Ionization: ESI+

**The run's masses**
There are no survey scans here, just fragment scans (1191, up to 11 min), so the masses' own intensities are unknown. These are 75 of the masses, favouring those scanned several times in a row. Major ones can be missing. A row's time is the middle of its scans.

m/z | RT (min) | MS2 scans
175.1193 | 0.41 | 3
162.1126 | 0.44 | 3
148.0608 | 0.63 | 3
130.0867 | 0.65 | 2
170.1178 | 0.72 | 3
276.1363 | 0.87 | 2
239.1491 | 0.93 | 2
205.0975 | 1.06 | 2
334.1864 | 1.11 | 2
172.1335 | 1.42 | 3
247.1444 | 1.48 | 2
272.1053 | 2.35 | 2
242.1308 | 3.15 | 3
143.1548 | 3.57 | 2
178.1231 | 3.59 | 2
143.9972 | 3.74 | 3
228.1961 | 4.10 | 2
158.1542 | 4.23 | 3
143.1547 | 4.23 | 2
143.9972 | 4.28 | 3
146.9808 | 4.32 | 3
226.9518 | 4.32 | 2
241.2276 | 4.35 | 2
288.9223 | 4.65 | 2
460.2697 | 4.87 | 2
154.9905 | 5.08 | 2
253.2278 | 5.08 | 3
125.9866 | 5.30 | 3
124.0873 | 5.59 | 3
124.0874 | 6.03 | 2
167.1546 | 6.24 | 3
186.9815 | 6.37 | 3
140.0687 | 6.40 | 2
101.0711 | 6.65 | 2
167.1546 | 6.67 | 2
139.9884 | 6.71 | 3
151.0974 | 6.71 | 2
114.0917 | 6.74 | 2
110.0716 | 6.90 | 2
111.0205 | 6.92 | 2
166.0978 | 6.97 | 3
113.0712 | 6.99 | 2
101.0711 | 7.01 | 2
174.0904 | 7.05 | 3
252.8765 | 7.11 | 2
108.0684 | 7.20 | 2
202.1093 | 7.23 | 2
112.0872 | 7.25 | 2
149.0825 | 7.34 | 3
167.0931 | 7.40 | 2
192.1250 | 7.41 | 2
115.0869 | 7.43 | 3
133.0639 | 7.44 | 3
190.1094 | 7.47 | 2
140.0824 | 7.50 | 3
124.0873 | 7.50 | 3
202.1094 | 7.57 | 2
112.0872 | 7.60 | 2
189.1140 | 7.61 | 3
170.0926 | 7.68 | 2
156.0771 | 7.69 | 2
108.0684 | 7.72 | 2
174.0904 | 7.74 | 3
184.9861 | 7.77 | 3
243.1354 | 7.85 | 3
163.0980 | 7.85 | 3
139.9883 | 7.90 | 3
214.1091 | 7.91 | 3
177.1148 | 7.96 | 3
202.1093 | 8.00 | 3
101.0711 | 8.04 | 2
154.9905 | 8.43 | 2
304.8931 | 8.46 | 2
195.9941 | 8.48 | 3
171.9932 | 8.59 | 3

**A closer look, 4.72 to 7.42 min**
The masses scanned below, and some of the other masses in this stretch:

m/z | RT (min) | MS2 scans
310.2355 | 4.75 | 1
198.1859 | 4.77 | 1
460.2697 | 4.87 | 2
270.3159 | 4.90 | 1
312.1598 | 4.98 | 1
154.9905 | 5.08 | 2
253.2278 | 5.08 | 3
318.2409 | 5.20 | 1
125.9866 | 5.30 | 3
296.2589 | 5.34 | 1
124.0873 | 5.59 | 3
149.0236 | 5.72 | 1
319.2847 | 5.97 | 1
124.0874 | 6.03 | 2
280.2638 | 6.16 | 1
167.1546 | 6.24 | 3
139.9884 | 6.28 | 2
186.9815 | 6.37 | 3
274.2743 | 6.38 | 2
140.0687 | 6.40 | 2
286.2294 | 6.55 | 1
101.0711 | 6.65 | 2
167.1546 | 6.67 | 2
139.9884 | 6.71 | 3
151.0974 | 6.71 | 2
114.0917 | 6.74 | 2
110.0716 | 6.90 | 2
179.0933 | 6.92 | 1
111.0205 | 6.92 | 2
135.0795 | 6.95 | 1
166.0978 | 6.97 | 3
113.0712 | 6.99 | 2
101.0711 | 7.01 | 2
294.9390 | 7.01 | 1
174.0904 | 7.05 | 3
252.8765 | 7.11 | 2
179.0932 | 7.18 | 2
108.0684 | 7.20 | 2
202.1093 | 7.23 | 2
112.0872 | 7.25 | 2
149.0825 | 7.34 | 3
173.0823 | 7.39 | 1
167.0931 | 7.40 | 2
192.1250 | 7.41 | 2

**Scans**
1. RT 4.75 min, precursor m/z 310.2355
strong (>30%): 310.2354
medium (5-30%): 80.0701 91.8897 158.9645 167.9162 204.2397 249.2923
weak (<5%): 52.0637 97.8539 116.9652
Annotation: Ion formula C16H33NNaO3+; adduct and structure open. Another ion of the same compound would help confirm this.

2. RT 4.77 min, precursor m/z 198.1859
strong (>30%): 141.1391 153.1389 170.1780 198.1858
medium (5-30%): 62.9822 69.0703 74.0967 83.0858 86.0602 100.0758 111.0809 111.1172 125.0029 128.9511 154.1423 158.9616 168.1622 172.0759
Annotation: Ion formula C12H24NO+; adduct and structure open. This scan alone may not settle the call. Some main peaks are unassigned, so the spectrum may be mixed.

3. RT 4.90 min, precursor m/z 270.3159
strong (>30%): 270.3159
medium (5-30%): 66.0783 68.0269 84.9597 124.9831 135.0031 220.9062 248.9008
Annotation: Tentative composition C18H40N+.

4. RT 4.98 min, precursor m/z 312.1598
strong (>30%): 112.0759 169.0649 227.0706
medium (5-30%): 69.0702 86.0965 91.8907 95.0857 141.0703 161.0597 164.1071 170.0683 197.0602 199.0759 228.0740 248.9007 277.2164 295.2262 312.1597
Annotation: Likely Piperettine, O=C(C=CC=CC=Cc1ccc2c(c1)OCO2)N1CCCCC1 (C19H21NO3, [M+H]+). Class: Benzodioxoles.
Fragment ions: 69.0702 C5H9+; 86.0965 C5H12N+ from *N1CCCCC1; 95.0857 C7H11+; 112.0759 C6H10NO+ from *C(=O)N1CCCCC1; 141.0703 C11H9+; 161.0597 C10H9O2+; 164.1071 C10H14NO+ from *C=CC=CC(=O)N1CCCCC1; 169.0649 C12H9O+; 197.0602 C13H9O2+; 199.0759 C13H11O2+ from *C=CC=CC=Cc1ccc2c(c1)OCO2; 227.0706 C14H11O3+ from *C(=O)C=CC=CC=Cc1ccc2c(c1)OCO2; 312.1597 precursor
Candidates for C19H21NO3 [M+H]+, with the chance of each: Piperettine, O=C(C=CC=CC=Cc1ccc2c(c1)OCO2)N1CCCCC1: 0.71; other: 0.29

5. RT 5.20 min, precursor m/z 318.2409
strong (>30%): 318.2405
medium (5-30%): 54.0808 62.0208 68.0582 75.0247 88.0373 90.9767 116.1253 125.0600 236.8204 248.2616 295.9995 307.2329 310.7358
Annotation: Ion formula C18H33NNaO2+; adduct and structure open. Another ion of the same compound would help confirm this.

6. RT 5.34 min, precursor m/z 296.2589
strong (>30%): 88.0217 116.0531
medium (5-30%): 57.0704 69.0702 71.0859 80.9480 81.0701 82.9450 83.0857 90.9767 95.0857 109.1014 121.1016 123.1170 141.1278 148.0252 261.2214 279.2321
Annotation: Tentative composition C18H34NO2+.
Fragment ions: 57.0704 C4H9+; 69.0702 C5H9+; 71.0859 C5H11+; 81.0701 C6H9+; 83.0857 C6H11+; 95.0857 C7H11+; 109.1014 C8H13+; 121.1016 C9H13+; 123.1170 C9H15+; 141.1278 C9H17O+; 261.2214 C18H29O+ (H2O + NH3 lost); 279.2321 C18H31O2+ (NH3 lost)

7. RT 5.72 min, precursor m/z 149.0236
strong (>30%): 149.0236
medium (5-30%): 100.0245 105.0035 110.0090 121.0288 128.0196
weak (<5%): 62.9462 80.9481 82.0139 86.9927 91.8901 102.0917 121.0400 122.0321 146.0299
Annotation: Ion formula C8H5O3+; adduct and structure open.

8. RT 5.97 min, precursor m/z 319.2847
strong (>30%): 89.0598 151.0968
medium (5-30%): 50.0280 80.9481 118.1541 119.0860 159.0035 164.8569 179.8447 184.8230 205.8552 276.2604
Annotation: Likely Triethylene Glycol Monododecyl Ether, CCCCCCCCCCCCOCCOCCOCCO or a close isomer (C18H38O4, [M+H]+). Class: Organooxygen compounds.
Fragment ions: 119.0860 C9H11+; 151.0968 C6H15O4+

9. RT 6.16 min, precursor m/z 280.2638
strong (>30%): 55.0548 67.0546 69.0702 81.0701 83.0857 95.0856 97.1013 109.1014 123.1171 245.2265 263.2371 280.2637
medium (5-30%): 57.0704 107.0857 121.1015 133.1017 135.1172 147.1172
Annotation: A weak lead: FA 18:2 amide, C18H33NO, [M+H]+.
Fragment ions: 55.0548 C4H7+; 57.0704 C4H9+; 67.0546 C5H7+; 69.0702 C5H9+; 81.0701 C6H9+; 83.0857 C6H11+; 95.0856 C7H11+; 97.1013 C7H13+; 107.0857 C8H11+; 109.1014 C8H13+; 121.1015 C9H13+; 123.1171 C9H15+; 133.1017 C10H13+; 135.1172 C10H15+; 147.1172 C11H15+; 245.2265 C18H29+ (H2O + NH3 lost); 263.2371 C18H31O+ (NH3 lost); 280.2637 precursor

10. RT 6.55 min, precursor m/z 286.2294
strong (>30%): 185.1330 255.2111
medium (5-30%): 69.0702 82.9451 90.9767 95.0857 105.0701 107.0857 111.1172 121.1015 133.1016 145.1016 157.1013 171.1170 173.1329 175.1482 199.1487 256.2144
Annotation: Small ions: 173.1329 C13H17+, 171.1170 C13H15+, 157.1013 C12H13+, 145.1016 C11H13+, 133.1016 C10H13+, 121.1015 C9H13+, 111.1172 C8H15+, 107.0857 C8H11+, 105.0701 C8H9+, 95.0857 C7H11+, 69.0702 C5H9+.

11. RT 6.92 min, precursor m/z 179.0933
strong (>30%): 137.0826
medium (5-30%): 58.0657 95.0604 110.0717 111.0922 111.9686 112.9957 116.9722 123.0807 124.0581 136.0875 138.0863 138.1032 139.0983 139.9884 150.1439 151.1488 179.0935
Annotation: Tentative composition C8H11N4O+.
Fragment ions: 58.0657 C3H8N+; 95.0604 C5H7N2+ (C3H4N2O lost); 110.0717 C5H8N3+ (C3H3NO lost); 111.0922 C6H11N2+ (C2N2O lost); 136.0875 C7H10N3+ (HNCO lost); 137.0826 C6H9N4+ (C2H2O lost); 179.0935 precursor

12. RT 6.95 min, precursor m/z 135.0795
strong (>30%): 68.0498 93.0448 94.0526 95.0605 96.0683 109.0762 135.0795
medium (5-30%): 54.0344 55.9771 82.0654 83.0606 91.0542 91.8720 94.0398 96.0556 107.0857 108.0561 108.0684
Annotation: Neutral losses: HCN to 108.0684, CO to 107.0857. Small ions: 108.0561 C5H6N3+, 107.0857 C8H11+, 96.0556 C4H6N3+, 95.0605 C5H7N2+, 94.0398 C4H4N3+, 93.0448 C5H5N2+, 91.0542 C7H7+, 68.0498 C4H6N+.

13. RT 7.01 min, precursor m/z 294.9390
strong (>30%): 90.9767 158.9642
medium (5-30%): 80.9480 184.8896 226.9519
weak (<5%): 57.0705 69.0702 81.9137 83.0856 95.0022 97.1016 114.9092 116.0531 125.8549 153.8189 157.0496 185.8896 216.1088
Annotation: Likely salt cluster ion.

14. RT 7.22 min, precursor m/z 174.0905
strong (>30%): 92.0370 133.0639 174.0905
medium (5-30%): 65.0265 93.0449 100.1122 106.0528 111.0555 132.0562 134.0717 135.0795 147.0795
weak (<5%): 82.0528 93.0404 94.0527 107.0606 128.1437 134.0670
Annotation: Neutral losses: HCN to 147.0795. Small ions: 134.0717 C7H8N3+, 132.0562 C7H6N3+, 100.1122 C6H14N+.

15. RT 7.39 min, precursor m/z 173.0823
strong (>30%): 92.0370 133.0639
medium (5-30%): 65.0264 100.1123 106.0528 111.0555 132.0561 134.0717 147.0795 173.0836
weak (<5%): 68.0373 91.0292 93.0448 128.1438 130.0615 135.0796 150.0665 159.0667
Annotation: Tentative composition C9H9N4+. Possibly formed in the source.
Fragment ions: 65.0264 C4H3N+•; 92.0370 C5H4N2+•; 106.0528 C6H6N2+•; 132.0561 C7H6N3+ (C2H3N lost); 133.0639 C7H7N3+•; 134.0717 C7H8N3+ (C2HN lost); 147.0795 C8H9N3+•; 173.0836 precursor

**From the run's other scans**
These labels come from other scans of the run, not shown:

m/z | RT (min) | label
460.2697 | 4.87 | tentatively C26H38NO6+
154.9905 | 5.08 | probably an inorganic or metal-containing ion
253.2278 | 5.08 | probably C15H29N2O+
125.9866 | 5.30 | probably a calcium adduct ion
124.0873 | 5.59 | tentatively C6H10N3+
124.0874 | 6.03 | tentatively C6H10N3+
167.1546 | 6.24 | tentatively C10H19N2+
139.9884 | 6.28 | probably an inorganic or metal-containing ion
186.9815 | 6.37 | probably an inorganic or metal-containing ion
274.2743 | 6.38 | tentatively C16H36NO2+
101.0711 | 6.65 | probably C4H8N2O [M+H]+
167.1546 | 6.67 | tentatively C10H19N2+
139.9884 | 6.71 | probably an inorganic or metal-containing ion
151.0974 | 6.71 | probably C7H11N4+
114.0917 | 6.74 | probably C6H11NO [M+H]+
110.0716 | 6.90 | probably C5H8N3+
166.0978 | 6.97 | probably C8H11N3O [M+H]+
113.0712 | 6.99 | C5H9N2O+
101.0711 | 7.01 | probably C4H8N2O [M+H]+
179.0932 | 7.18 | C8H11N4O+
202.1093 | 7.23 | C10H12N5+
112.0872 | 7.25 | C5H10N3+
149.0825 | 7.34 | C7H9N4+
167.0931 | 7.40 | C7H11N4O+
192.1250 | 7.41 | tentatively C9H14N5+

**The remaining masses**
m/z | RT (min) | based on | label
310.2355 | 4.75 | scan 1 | probably C16H33NNaO3+
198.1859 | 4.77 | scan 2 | probably C12H24NO+ (the spectrum may be mixed)
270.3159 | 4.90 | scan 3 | tentatively C18H40N+
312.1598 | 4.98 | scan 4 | likely Piperettine, C19H21NO3 [M+H]+
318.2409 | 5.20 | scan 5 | probably C18H33NNaO2+
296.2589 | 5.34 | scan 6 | tentatively C18H34NO2+
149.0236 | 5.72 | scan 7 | probably C8H5O3+
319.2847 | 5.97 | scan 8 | likely Triethylene Glycol Monododecyl Ether or an isomer, C18H38O4 [M+H]+, usually a lab contaminant
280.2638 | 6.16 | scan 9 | tentatively FA 18:2 amide, C18H33NO [M+H]+
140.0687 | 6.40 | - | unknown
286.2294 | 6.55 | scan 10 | unknown
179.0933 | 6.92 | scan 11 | tentatively C8H11N4O+
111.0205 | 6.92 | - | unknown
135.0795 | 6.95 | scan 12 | unknown
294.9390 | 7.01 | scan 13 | probably a salt cluster ion
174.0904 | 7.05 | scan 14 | unknown
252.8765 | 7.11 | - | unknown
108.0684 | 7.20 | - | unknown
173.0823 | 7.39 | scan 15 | tentatively C9H9N4+